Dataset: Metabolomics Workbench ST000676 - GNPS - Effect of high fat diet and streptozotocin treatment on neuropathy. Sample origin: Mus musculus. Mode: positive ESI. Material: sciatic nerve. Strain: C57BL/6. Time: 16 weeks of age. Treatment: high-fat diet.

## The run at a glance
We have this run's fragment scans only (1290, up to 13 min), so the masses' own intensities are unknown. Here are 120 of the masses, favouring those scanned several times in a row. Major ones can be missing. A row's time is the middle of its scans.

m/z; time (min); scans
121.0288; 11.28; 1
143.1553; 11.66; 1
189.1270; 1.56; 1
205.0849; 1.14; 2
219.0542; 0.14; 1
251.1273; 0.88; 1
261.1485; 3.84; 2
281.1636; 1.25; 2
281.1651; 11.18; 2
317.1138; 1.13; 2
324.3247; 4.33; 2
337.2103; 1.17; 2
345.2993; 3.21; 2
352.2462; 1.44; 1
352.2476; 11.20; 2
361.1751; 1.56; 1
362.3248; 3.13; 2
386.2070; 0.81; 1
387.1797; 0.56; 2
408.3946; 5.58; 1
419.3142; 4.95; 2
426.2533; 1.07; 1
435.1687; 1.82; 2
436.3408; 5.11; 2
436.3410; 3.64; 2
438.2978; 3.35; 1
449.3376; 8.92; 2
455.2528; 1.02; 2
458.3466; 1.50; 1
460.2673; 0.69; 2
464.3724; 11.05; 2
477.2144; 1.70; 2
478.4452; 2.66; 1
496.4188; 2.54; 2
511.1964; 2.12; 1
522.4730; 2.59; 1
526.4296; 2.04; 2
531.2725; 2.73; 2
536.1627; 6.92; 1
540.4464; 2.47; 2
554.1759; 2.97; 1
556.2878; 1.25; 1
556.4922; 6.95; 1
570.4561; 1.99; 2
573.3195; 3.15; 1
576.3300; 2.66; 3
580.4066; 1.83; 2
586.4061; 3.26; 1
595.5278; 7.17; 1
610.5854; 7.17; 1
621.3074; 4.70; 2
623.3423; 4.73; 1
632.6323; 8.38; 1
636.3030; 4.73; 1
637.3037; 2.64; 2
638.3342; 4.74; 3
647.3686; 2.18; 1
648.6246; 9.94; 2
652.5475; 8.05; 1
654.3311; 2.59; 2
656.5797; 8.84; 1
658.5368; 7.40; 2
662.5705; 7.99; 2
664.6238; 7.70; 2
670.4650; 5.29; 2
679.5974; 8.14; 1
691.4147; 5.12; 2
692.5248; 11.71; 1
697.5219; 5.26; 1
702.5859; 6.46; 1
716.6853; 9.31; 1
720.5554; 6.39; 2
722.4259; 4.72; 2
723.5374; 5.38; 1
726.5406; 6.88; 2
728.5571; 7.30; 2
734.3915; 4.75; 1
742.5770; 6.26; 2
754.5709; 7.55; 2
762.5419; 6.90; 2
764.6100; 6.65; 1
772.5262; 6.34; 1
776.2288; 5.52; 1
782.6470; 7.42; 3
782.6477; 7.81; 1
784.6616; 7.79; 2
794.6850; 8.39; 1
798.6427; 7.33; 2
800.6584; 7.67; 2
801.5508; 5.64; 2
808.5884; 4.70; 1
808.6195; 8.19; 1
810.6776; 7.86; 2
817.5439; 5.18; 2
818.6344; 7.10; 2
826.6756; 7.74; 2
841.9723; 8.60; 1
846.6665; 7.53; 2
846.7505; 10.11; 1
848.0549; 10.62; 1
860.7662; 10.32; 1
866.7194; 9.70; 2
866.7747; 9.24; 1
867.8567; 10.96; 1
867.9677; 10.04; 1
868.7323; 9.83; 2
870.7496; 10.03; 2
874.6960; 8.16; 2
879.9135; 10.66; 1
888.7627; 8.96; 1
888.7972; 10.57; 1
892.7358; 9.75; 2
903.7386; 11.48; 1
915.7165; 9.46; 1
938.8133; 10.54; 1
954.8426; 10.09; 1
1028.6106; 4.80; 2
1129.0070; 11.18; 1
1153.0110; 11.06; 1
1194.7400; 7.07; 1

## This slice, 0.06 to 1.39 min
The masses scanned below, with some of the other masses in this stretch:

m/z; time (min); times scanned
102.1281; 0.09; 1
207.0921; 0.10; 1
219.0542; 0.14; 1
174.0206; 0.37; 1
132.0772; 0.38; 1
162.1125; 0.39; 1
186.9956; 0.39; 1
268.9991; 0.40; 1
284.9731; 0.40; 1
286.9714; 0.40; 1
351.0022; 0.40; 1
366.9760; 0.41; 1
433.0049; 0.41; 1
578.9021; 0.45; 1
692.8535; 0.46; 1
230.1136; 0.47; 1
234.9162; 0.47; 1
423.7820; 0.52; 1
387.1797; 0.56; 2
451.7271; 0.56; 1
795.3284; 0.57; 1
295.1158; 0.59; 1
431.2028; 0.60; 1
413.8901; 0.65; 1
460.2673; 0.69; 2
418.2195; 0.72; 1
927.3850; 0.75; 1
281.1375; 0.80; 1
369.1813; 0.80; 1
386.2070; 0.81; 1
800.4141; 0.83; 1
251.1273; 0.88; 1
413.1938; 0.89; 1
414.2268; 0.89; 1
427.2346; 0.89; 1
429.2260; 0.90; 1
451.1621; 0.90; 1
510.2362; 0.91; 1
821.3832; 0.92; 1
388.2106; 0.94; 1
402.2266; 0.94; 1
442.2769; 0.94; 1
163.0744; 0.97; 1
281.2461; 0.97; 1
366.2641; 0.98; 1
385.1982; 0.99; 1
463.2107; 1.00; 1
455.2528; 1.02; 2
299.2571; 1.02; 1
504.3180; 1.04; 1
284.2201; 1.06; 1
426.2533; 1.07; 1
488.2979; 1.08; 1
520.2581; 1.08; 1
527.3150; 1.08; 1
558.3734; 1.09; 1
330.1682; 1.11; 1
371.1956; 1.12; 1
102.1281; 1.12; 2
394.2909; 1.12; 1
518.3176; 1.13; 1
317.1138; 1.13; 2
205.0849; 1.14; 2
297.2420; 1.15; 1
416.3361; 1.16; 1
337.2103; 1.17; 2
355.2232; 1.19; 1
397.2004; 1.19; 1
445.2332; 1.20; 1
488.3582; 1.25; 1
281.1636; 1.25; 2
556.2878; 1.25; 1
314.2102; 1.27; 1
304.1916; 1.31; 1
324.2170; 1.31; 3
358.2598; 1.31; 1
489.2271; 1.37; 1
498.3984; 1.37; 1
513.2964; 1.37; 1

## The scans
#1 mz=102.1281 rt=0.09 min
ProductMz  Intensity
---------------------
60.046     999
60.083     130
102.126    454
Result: Best ion formula, uncertain: C6H16N+.

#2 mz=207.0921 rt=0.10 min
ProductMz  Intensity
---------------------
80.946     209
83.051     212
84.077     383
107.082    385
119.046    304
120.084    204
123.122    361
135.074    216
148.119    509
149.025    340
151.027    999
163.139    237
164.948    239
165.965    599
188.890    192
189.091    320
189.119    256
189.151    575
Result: No confident formula. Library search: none.

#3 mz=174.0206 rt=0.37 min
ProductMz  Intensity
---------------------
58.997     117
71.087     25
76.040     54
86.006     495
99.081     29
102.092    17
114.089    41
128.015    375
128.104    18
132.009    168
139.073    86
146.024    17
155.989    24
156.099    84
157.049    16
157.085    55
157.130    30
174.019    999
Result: Losses from the precursor: CH2O2 to 128.015. Small ions: 76.040 C2H6NO2+. No confident formula. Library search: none.

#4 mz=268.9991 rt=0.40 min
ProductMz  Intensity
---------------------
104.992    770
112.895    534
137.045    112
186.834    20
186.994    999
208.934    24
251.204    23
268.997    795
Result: Likely salt cluster ion: C6H9O6Na4+. Confidence 0.89.

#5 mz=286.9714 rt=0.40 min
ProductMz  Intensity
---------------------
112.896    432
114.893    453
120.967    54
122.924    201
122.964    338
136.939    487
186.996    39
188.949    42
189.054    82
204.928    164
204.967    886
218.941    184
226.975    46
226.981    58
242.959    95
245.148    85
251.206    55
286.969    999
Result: Reads as inorganic or metal-containing ion. Confidence 0.80.

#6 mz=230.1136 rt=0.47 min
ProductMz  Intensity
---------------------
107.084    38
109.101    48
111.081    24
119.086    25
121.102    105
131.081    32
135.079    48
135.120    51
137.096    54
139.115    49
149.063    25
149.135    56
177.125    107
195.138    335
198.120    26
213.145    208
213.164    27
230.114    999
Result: Small ions: 131.081 C5H11N2O2+, 109.101 C8H13+. No confident formula. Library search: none.

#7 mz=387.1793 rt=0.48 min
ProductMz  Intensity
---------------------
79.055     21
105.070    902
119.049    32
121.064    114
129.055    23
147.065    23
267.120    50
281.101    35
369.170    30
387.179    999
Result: C22H27O6+; most likely C22H26O6 as [M+H]+. No structure assigned. Confidence 0.90.
Structure candidates for C22H26O6 [M+H]+, most likely first: Cc1ccc(C2OC3COC(c4ccc(C)cc4)OC3C(C(O)CO)O2)cc1 (51%); Cc1ccc(C2OCC(C3OC(c4ccc(C)cc4)OC3C(O)CO)O2)cc1 (5%); Cc1ccc(C2OCC(C(O)C(O)C3COC(c4ccc(C)cc4)O3)O2)cc1 (4%); none of these (40%)
Peak formulas, by exact mass: m/z 387.179 C22H27O6+ precursor; m/z 121.064 C8H9O+; m/z 105.070 C8H9+

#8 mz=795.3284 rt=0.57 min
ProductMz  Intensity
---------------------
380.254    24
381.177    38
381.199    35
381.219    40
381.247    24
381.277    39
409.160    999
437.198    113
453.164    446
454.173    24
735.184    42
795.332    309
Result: Comes out with scan 7, and the two masses fit one molecule, C22H26O6, as [M+H]+ there and [2M+Na]+ here. The ion is then C44H52NaO12+.

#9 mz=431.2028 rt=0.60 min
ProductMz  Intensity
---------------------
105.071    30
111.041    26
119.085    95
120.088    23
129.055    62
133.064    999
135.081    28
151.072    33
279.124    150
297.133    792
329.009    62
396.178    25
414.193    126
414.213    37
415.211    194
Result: C24H31O7+; most likely C24H30O7 as [M+H]+. No structure assigned. Confidence 0.97.
Peak formulas, by exact mass: m/z 297.133 C15H21O6+; m/z 133.064 C9H9O+; m/z 129.055 C6H9O3+; m/z 119.085 C9H11+

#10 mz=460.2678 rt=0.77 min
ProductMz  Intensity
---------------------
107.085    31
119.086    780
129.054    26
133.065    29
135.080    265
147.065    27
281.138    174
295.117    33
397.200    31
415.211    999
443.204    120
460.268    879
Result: Best ion formula, uncertain: C26H38NO6+. Confidence 0.59.
Peak formulas, by exact mass: m/z 460.268 C26H38NO6+ precursor; m/z 415.211 C24H31O6+ loss of C2H7N; m/z 281.138 C15H21O5+; m/z 135.080 C9H11O+; m/z 119.086 C9H11+

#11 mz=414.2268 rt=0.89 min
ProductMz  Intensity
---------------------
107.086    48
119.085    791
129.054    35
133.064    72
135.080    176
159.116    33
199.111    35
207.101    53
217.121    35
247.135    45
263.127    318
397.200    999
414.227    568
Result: The ion is C24H32NO5+. Confidence 0.99.
Peak formulas, by exact mass: m/z 414.227 C24H32NO5+ precursor; m/z 397.200 C24H29O5+ loss of NH3; m/z 263.127 C15H19O4+; m/z 207.101 C12H15O3+; m/z 135.080 C9H11O+; m/z 133.064 C9H9O+; m/z 119.085 C9H11+; m/z 107.086 C8H11+

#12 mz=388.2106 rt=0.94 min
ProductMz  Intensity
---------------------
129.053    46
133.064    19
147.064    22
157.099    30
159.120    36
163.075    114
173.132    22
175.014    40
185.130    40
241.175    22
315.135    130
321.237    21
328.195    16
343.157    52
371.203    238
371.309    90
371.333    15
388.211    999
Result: Small ions: 173.132 C13H17+. No confident formula. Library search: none.

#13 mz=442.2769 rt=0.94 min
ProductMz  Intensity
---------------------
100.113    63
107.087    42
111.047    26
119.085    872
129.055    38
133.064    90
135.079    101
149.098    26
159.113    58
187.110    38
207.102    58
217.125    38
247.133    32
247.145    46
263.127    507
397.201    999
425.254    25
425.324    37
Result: Small ions: 119.085 C9H11+, 100.113 C6H14N+. No confident formula. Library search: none.

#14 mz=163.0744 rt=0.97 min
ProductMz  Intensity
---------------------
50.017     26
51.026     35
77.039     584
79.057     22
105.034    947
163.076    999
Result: The ion is C10H11O2+. Confidence 1.00.
Structure candidates, most likely first: Allyl benzoate, C=CCOC(=O)c1ccccc1 as [M+H]+ (32%); Benzoylacetone, CC(=O)CC(=O)c1ccccc1 as [M+H]+ (7%); cyclopropyl benzoate, O=C(OC1CC1)c1ccccc1 as [M+H]+ (4%); 3-hydroxypropyl benzoate, O=C(OCCCO)c1ccccc1 as [M+H-H2O]+ (3%); 2-hydroxypropyl benzoate, CC(O)COC(=O)c1ccccc1 as [M+H-H2O]+ (3%); none of these (51%)
Peak formulas, by exact mass: m/z 163.076 C10H11O2+ precursor; m/z 105.034 C7H5O+ loss of C3H6O; m/z 77.039 C6H5+ loss of C4H6O2

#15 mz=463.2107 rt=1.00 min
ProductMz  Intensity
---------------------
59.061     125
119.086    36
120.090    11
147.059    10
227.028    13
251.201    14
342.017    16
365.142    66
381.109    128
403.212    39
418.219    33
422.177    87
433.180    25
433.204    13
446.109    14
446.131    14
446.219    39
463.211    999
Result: Small ions: 119.086 C9H11+, 59.061 C2H7N2+. No confident formula. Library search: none.

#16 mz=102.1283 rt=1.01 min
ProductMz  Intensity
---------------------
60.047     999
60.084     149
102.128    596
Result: Best ion formula, uncertain: C6H16N+.

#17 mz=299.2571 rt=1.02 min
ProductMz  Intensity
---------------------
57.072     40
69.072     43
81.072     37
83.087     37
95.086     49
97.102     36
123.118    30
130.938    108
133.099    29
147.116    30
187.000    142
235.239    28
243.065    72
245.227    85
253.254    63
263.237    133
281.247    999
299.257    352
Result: C18H35O3+; most likely C18H34O3 as [M+H]+. No structure assigned. Confidence 0.98. Class: Fatty Acyls.
Structure candidates for C18H34O3 [M+H]+, most likely first: 10-Oxooctadecanoic acid, CCCCCCCCC(=O)CCCCCCCCC(=O)O (16%); FA 18:1+1O, CCCCCCCCC1OC1CCCCCCCC(=O)O (7%); 9-Oxooctadecanoic acid, CCCCCCCCCC(=O)CCCCCCCC(=O)O (4%); 8-oxo-octadecanoic acid, CCCCCCCCCCC(=O)CCCCCCC(=O)O (4%); none of these (69%)
Peak formulas, by exact mass: m/z 299.257 C18H35O3+ precursor; m/z 281.247 C18H33O2+ loss of H2O; m/z 263.237 C18H31O+ loss of 2 H2O; m/z 253.254 C17H33O+ loss of CH2O2; m/z 245.227 C18H29+ loss of 3 H2O; m/z 95.086 C7H11+

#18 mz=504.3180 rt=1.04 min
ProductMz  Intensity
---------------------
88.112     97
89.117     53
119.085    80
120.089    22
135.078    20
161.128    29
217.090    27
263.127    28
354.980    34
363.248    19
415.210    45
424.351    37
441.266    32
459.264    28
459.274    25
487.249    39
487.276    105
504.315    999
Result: Small ions: 119.085 C9H11+, 88.112 C5H14N+. No confident formula. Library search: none.

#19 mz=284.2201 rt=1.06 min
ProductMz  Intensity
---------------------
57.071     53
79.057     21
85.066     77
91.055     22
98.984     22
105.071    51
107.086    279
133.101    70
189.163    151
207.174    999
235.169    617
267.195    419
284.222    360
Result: The ion is C16H30NO3+. Confidence 1.00. Class: Prenol lipids.
Peak formulas, by exact mass: m/z 284.222 C16H30NO3+ precursor; m/z 267.195 C16H27O3+ loss of NH3; m/z 235.169 C15H23O2+; m/z 207.174 C14H23O+ loss of C2H7NO2; m/z 189.163 C14H21+; m/z 133.101 C10H13+; m/z 107.086 C8H11+; m/z 105.071 C8H9+

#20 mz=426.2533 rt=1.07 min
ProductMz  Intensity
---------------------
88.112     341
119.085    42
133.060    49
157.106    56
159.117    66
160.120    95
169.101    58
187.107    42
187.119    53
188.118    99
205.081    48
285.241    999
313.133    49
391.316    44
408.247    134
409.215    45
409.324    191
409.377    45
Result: Small ions: 169.101 C13H13+, 159.117 C12H15+, 88.112 C5H14N+. No confident formula. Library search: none.

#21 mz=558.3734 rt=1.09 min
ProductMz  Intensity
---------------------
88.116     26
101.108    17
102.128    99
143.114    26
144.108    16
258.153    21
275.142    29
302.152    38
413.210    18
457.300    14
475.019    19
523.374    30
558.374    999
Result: Small ions: 102.128 C6H16N+, 101.108 C5H13N2+. Formula candidates: C26H57NO9P+, score 0.12. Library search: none.

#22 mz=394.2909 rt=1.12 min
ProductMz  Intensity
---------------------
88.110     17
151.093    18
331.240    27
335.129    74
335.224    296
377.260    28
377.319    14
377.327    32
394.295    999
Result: The ion is C21H41NNaO4+. This scan alone may not settle the call.

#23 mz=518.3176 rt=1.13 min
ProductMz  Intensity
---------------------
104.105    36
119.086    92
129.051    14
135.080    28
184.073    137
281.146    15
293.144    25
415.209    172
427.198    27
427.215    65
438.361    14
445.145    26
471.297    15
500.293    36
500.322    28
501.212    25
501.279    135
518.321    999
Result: Best ion formula, uncertain: C24H50NNaO7P+. This scan alone may not settle the call. Confidence 0.80.
Peak formulas, by exact mass: m/z 518.321 C24H50NNaO7P+ precursor; m/z 135.080 C9H11O+; m/z 119.086 C9H11+

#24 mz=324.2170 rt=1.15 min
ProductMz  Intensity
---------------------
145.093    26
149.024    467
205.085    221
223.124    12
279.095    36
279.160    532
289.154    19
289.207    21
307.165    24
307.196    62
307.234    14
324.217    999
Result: Best ion formula, uncertain: C18H30NO4+. This scan alone may not settle the call. Confidence 0.89.
Peak formulas, by exact mass: m/z 324.217 C18H30NO4+ precursor; m/z 279.160 C16H23O4+ loss of C2H7N; m/z 149.024 C8H5O3+

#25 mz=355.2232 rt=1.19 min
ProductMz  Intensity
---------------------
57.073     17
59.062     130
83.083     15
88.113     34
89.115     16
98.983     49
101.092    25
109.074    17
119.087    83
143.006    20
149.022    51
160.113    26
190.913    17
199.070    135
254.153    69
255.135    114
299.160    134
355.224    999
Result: Best ion formula, uncertain: C23H31O3+. This scan alone may not settle the call.

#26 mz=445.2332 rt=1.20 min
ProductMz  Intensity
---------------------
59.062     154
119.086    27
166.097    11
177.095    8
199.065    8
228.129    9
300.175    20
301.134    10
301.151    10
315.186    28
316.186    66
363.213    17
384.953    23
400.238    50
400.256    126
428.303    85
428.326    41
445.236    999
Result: Small ions: 166.097 C8H12N3O+, 119.086 C9H11+. No confident formula. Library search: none.

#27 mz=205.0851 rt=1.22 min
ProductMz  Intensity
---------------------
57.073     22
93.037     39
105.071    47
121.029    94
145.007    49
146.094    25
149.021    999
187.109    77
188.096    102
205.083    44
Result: The ion is C12H13O3+. Some main peaks are unassigned, so the spectrum may be mixed.

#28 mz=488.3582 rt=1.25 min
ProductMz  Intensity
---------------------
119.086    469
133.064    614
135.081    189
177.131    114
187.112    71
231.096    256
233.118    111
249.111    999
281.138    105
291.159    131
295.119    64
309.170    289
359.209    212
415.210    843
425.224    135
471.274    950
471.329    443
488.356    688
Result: Best ion formula, uncertain: C26H50NO7+. This scan alone may not settle the call.

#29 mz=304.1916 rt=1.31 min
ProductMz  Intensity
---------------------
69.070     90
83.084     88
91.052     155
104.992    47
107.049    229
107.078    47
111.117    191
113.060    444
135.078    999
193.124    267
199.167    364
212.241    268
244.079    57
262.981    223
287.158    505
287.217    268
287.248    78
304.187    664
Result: Best ion formula, uncertain: C18H26NO3+. The call may need more than this one scan.

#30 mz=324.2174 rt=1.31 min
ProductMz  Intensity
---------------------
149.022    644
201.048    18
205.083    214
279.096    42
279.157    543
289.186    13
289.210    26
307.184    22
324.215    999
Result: Best ion formula, uncertain: C18H30NO4+. This scan alone may not settle the call.

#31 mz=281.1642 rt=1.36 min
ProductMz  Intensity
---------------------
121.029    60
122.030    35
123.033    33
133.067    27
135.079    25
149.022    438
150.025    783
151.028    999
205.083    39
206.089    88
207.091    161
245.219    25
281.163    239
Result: Best ion formula, uncertain: C16H23O4+. What was isolated is the M+2 isotope of that ion.

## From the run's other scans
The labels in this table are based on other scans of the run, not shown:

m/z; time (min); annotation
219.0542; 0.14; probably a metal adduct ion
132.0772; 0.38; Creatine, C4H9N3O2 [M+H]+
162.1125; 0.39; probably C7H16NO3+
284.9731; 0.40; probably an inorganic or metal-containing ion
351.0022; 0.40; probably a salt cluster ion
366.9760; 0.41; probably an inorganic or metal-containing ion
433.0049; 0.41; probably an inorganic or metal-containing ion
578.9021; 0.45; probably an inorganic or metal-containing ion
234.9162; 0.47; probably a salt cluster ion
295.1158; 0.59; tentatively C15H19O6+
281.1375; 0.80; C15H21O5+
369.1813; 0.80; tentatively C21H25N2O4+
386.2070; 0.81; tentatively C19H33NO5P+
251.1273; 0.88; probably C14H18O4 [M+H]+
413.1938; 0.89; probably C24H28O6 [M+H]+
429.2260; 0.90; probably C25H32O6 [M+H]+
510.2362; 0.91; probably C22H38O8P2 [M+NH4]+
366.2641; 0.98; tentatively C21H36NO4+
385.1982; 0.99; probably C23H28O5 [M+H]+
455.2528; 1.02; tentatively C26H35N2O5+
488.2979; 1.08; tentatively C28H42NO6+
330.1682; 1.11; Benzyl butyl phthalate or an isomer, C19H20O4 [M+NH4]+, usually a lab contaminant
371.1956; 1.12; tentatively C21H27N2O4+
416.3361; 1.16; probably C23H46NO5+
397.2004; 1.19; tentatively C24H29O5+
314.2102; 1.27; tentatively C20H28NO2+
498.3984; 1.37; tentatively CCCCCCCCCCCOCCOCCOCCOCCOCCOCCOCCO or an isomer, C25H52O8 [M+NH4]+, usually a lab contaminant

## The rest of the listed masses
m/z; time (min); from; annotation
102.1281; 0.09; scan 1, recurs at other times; tentatively C6H16N+ (perhaps background, or a peak's tail)
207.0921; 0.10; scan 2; not assigned
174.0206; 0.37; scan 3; not assigned
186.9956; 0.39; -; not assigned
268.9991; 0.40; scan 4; probably a salt cluster ion
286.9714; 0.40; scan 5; probably an inorganic or metal-containing ion
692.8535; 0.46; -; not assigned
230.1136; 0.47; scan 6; not assigned
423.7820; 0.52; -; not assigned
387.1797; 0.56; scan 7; probably C22H26O6 [M+H]+
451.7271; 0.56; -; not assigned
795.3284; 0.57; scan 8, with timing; probably [2M+Na]+ of the molecule that gives 387.1797 (C22H26O6)
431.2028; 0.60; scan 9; probably C24H30O7 [M+H]+
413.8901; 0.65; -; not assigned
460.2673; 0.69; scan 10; tentatively C26H38NO6+
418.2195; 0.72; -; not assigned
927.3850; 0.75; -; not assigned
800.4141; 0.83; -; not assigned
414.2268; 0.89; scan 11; C24H32NO5+
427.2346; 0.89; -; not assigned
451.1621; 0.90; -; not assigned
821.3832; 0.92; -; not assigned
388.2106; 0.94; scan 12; not assigned
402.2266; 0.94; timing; probably [M+NH4]+ of the molecule that gives 385.1982 (C23H28O5)
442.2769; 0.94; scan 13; not assigned
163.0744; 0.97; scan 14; C10H11O2+
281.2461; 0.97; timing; probably [M+H-H2O]+ of the molecule that gives 299.2571 (C18H34O3)
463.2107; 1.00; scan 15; not assigned
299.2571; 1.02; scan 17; probably C18H34O3 [M+H]+
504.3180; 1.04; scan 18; not assigned
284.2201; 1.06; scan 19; C16H30NO3+
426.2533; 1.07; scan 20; not assigned
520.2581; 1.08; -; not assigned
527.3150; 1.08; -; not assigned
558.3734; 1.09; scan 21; not assigned
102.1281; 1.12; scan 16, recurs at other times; tentatively C6H16N+ (perhaps background, or a peak's tail)
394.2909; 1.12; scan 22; probably C21H41NNaO4+
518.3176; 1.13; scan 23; tentatively C24H50NNaO7P+
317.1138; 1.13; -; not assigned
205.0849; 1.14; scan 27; probably C12H13O3+ (the spectrum may be mixed)
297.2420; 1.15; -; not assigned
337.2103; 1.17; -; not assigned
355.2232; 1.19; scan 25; tentatively C23H31O3+
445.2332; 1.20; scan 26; not assigned
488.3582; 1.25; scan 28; tentatively C26H50NO7+
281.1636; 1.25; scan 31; perhaps an isotope peak of C16H23O4+
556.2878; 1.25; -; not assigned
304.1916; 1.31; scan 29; tentatively C18H26NO3+
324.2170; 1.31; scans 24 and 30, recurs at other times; tentatively C18H30NO4+ (perhaps background, or a peak's tail)
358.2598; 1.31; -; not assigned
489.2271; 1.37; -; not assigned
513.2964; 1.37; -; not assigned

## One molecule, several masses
- At 0.56 min, 2 masses probably come from one molecule, C22H26O6: 387.1797 [M+H]+ and 795.3284 [2M+Na]+.
- At 0.99 min, 2 masses probably come from one molecule, C23H28O5: 385.1982 [M+H]+ and 402.2266 [M+NH4]+.
- At 1.02 min, 2 masses probably come from one molecule, C18H34O3: 299.2571 [M+H]+ and 281.2461 [M+H-H2O]+.